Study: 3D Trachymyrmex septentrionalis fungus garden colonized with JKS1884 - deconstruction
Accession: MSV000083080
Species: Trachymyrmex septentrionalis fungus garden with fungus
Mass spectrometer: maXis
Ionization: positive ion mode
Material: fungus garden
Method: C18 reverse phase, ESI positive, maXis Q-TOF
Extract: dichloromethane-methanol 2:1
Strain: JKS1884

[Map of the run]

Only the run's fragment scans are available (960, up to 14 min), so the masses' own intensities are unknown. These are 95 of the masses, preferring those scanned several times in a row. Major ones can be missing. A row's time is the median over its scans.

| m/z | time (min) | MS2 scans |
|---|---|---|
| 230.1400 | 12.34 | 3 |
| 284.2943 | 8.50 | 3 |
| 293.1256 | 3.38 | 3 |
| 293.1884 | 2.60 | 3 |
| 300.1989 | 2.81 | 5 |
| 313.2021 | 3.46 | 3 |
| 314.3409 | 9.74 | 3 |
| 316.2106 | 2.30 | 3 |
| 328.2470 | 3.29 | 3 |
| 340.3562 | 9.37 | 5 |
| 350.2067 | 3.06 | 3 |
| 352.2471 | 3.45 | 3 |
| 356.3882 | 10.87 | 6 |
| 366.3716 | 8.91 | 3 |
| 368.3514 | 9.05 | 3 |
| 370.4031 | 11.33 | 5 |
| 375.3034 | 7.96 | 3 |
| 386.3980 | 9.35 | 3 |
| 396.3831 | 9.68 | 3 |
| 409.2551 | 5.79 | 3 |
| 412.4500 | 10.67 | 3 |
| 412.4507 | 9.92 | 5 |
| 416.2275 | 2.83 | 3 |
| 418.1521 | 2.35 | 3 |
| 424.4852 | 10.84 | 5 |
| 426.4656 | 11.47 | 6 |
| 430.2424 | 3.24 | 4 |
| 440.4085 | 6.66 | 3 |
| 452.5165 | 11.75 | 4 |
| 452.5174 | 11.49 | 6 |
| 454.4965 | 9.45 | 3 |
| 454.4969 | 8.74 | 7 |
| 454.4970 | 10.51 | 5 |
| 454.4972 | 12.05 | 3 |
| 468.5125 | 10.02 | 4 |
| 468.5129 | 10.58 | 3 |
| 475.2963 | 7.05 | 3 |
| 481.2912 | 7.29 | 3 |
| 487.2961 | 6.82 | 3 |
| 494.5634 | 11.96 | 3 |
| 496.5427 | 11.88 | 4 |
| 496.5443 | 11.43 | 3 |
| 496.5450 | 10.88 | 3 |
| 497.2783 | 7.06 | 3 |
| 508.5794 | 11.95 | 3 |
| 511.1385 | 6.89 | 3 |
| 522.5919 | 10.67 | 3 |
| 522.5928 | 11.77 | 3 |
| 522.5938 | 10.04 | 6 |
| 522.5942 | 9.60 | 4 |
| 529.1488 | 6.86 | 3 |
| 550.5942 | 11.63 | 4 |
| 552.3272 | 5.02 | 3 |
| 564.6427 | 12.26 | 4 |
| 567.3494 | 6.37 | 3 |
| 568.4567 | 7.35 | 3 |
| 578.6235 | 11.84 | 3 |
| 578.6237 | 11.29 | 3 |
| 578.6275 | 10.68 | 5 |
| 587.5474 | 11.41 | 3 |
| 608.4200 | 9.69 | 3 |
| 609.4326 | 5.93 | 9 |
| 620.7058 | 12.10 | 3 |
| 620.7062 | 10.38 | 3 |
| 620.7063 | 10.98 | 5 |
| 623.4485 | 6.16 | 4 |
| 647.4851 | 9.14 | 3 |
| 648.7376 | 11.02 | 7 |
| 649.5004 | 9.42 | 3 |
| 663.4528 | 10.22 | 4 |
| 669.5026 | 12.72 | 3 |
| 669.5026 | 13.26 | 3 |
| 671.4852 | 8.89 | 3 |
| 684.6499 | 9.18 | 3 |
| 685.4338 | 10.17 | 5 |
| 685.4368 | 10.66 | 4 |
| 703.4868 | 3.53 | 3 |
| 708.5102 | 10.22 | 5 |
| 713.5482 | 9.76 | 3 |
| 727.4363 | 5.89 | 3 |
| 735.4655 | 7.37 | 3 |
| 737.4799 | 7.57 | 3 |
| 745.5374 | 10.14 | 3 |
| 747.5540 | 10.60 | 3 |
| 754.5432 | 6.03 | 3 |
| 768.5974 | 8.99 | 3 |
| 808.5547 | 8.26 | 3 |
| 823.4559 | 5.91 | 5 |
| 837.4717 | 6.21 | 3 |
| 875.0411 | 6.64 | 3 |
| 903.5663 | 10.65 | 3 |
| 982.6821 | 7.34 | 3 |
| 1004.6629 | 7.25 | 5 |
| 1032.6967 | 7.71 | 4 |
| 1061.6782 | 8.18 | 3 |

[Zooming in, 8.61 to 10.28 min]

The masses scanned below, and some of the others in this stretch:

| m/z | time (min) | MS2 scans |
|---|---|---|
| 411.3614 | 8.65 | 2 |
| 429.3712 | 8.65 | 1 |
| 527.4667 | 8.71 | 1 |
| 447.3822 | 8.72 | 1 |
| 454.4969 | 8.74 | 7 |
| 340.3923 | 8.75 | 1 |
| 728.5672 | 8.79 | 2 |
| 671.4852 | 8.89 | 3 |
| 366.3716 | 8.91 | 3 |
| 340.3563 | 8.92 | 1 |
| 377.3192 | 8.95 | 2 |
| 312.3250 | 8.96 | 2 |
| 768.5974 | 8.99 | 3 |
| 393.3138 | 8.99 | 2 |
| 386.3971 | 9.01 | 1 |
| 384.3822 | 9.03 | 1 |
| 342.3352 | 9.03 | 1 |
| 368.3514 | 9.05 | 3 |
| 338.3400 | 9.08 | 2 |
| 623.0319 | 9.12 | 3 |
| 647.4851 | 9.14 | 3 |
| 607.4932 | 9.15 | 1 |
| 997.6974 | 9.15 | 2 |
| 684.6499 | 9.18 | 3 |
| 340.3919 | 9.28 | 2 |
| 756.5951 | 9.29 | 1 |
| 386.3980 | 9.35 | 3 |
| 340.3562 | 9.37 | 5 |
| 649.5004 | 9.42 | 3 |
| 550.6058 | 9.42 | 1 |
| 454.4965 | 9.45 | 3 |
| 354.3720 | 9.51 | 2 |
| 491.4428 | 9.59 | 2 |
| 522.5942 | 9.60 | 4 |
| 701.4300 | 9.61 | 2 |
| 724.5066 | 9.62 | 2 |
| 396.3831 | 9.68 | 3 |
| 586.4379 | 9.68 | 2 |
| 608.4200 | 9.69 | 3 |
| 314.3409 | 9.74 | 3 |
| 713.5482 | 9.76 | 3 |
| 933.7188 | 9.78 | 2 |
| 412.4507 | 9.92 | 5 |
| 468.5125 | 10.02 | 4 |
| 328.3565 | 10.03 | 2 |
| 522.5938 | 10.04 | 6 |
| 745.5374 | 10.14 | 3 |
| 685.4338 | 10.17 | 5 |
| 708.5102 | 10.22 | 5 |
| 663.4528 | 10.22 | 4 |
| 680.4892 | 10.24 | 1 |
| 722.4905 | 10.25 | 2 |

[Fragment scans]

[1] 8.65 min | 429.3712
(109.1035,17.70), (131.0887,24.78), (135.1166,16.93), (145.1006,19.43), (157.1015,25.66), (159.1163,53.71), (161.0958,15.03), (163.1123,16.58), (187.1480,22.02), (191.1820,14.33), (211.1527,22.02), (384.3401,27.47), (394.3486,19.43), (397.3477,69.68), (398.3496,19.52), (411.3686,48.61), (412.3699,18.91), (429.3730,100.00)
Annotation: Ion formula C29H49O2+; adduct and structure open.

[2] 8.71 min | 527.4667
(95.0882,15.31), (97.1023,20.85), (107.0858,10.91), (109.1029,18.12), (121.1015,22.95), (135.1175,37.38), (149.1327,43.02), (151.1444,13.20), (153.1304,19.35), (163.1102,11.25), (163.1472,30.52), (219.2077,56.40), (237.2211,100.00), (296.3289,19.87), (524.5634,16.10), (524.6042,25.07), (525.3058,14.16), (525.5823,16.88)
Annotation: Low-mass fragments fit 149.1327 C11H17+, 135.1175 C10H15+, 121.1015 C9H13+, 107.0858 C8H11+. Formula: undetermined. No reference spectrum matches.

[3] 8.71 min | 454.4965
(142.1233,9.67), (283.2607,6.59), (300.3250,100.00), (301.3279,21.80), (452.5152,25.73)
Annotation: Ion formula probably C30H64NO+.
Peak assignments: 300.3250 = C19H42NO+ loss of C11H22

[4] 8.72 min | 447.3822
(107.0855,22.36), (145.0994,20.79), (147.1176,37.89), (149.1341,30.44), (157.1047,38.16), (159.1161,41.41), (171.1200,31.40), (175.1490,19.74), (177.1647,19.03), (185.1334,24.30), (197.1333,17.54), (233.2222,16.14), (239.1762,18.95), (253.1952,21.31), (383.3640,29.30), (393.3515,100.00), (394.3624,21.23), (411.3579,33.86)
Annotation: Ion formula probably C29H51O3+. Another ion of the same compound would help confirm this.

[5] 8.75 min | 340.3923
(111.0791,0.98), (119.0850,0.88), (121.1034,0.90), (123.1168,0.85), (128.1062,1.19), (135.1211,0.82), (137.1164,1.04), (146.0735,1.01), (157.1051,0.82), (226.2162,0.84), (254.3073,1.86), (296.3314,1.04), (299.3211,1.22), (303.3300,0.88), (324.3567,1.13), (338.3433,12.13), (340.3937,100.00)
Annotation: Low-mass fragments fit 123.1168 C9H15+, 119.0850 C9H11+. Formula: undetermined. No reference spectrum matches.

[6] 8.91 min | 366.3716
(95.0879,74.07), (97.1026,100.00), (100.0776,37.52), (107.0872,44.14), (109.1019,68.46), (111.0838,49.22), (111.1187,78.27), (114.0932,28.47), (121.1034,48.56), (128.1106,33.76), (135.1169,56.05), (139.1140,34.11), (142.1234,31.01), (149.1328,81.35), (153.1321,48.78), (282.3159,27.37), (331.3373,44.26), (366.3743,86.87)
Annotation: Ion formula probably C24H48NO+. This scan alone may not settle the call. Much of the strong signal is not assigned to this ion.

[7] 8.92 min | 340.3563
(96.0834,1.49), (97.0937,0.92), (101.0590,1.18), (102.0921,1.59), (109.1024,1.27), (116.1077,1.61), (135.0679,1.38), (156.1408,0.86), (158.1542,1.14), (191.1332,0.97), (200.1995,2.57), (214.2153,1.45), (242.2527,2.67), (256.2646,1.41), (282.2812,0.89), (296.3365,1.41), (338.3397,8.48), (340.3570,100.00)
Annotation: Ion formula C22H46NO+; adduct and structure open. This scan alone may not settle the call.

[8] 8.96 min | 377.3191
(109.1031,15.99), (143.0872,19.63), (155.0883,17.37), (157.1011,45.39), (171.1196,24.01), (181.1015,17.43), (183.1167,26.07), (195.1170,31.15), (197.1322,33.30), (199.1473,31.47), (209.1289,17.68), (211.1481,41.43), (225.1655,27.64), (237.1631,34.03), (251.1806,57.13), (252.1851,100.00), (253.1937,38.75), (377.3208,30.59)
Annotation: Ion formula probably C28H41+.

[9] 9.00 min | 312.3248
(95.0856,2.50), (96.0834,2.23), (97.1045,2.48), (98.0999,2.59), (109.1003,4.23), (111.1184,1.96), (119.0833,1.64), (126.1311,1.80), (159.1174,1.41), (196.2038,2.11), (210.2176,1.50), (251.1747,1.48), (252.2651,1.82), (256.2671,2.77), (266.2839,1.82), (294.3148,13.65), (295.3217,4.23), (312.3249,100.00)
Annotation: C20H42NO+; most likely C20H41NO as [M+H]+. No structure assigned.

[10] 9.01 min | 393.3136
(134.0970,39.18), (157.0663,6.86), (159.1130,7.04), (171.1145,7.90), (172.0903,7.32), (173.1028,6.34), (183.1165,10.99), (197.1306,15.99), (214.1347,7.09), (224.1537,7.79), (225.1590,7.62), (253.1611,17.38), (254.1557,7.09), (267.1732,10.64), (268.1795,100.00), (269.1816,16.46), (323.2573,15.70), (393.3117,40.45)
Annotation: Ion formula probably C28H41O+. This scan alone may not settle the call. Much of the strong signal is not assigned to this ion.

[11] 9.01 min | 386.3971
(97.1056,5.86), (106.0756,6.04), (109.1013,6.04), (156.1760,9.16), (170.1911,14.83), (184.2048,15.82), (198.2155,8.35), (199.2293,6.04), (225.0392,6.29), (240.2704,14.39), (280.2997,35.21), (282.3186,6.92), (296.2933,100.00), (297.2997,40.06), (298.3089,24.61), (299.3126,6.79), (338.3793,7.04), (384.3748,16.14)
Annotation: Ion formula probably C24H52NO2+. This scan alone may not settle the call. Much of the strong signal is not assigned to this ion.

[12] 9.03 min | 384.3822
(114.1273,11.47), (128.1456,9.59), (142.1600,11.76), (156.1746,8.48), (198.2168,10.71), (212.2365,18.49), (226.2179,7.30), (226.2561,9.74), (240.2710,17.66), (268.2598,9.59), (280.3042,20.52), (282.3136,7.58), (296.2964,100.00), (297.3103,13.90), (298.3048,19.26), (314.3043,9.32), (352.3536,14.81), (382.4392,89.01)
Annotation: Ion formula C24H50NO2+; adduct and structure open. This scan alone may not settle the call.

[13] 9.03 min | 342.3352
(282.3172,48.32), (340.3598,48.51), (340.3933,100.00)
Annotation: C21H44NO2+; most likely C21H43NO2 as [M+H]+. No structure assigned. Much of the strong signal is not assigned to this ion.

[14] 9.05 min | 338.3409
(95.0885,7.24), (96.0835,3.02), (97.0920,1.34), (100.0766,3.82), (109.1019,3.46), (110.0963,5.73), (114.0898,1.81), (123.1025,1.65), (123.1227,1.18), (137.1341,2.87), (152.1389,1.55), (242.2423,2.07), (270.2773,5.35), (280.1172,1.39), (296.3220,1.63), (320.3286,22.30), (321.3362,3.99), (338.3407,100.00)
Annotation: Ion formula C22H44NO+; adduct and structure open. This scan alone may not settle the call.

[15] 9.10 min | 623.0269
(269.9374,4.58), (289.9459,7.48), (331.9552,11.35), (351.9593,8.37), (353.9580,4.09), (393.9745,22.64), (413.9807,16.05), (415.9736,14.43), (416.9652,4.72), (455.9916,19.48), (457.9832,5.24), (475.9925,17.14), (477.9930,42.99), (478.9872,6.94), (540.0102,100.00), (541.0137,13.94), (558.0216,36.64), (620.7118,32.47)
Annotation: Likely inorganic or metal-containing ion. This scan alone may not settle the call.

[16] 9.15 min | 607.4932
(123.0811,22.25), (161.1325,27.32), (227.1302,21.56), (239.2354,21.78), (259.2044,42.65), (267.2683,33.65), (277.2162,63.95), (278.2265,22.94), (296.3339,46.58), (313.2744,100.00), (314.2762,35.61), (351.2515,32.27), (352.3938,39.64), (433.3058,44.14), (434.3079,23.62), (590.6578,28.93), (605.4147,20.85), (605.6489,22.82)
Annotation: Ion formula probably C37H67O6+.

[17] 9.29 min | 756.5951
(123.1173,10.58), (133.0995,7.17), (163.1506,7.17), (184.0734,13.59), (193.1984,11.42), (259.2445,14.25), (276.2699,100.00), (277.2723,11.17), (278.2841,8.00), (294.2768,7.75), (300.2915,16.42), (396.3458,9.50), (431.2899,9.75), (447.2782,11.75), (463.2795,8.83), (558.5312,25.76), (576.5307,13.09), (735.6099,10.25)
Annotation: Probably HexCer 37:2;O3, C43H81NO9, as [M+H]+.
Peak assignments: 576.5307 = C41H68O+• | 396.3458 = C24H46NO3+ | 300.2915 = C18H38NO2+ | 278.2841 = C19H36N+ | 276.2699 = C19H34N+ | 123.1173 = C9H15+

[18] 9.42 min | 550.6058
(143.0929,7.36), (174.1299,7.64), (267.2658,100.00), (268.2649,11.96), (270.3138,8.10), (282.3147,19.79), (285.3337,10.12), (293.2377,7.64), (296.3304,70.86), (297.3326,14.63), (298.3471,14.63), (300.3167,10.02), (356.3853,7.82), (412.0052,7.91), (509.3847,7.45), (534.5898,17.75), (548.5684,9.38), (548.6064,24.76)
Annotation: Low-mass fragments fit 143.0929 C5H11N4O+. Formula: undetermined. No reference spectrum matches.

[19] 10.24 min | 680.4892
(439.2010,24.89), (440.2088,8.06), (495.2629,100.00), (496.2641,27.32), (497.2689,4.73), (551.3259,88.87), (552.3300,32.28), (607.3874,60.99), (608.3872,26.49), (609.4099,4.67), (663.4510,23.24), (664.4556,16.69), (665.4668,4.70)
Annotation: Ranked ion formulas (unconfirmed): C42H66NO6+, score 0.20. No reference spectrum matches.

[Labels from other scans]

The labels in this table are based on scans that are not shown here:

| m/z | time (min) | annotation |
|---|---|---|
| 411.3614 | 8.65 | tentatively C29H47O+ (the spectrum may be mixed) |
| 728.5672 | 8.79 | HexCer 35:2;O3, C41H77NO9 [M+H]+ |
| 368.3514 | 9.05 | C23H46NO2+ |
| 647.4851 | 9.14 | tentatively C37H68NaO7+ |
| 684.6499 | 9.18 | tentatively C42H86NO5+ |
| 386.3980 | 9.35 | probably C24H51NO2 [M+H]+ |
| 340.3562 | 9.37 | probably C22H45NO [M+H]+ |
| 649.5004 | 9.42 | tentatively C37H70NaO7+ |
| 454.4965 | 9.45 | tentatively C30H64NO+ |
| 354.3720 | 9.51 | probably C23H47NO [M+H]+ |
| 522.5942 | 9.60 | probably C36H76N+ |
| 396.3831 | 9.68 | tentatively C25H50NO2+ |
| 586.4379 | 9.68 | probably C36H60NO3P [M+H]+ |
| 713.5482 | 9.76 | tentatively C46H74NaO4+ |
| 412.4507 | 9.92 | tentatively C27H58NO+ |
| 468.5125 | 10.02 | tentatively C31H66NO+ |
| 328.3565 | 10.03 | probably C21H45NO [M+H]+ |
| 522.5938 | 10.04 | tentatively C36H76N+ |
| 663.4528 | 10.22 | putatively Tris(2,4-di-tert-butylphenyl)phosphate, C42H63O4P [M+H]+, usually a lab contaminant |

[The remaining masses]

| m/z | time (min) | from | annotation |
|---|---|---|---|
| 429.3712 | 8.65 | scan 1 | probably C29H49O2+ |
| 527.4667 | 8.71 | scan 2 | unassigned |
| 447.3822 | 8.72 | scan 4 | tentatively C29H51O3+ |
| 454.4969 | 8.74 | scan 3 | tentatively C30H64NO+ |
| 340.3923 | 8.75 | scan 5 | unassigned |
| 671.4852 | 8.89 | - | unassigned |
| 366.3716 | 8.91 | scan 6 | tentatively C24H48NO+ (the spectrum may be mixed) |
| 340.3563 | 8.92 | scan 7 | probably C22H46NO+ |
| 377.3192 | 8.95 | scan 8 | tentatively C28H41+ |
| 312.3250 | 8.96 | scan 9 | probably C20H41NO [M+H]+ |
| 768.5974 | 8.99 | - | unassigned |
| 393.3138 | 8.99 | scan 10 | tentatively C28H41O+ (the spectrum may be mixed) |
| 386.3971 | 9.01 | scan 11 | tentatively C24H52NO2+ (the spectrum may be mixed) |
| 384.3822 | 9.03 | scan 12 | probably C24H50NO2+ |
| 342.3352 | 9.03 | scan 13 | probably C21H43NO2 [M+H]+ (the spectrum may be mixed) |
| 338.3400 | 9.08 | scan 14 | probably C22H44NO+ |
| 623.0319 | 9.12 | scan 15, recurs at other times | probably an inorganic or metal-containing ion (perhaps background, or a peak's tail) |
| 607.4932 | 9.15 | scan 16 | tentatively C37H67O6+ |
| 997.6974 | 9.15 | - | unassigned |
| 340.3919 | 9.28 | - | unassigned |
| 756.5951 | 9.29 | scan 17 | likely HexCer 37:2;O3, C43H81NO9 [M+H]+ |
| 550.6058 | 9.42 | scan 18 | unassigned |
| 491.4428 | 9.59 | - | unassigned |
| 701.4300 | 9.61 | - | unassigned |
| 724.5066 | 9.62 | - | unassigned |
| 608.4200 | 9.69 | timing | probably [M+Na]+ of the molecule that gives 586.4379 (C36H60NO3P) |
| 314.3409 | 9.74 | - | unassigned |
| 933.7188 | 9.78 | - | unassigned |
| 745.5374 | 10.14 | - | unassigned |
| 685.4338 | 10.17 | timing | probably [M+Na]+ of the molecule that gives 663.4528 (putatively Tris(2,4-di-tert-butylphenyl)phosphate), usually a lab contaminant |
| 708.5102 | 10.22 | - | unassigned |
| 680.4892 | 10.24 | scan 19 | unassigned |
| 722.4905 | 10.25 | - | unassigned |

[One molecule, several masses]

- At 9.68 min, 2 masses probably come from one molecule, C36H60NO3P: 586.4379 [M+H]+ and 608.4200 [M+Na]+.
- At 10.22 min, 2 masses probably come from one molecule, putatively Tris(2,4-di-tert-butylphenyl)phosphate (C42H63O4P), usually a lab contaminant: 663.4528 [M+H]+ and 685.4338 [M+Na]+.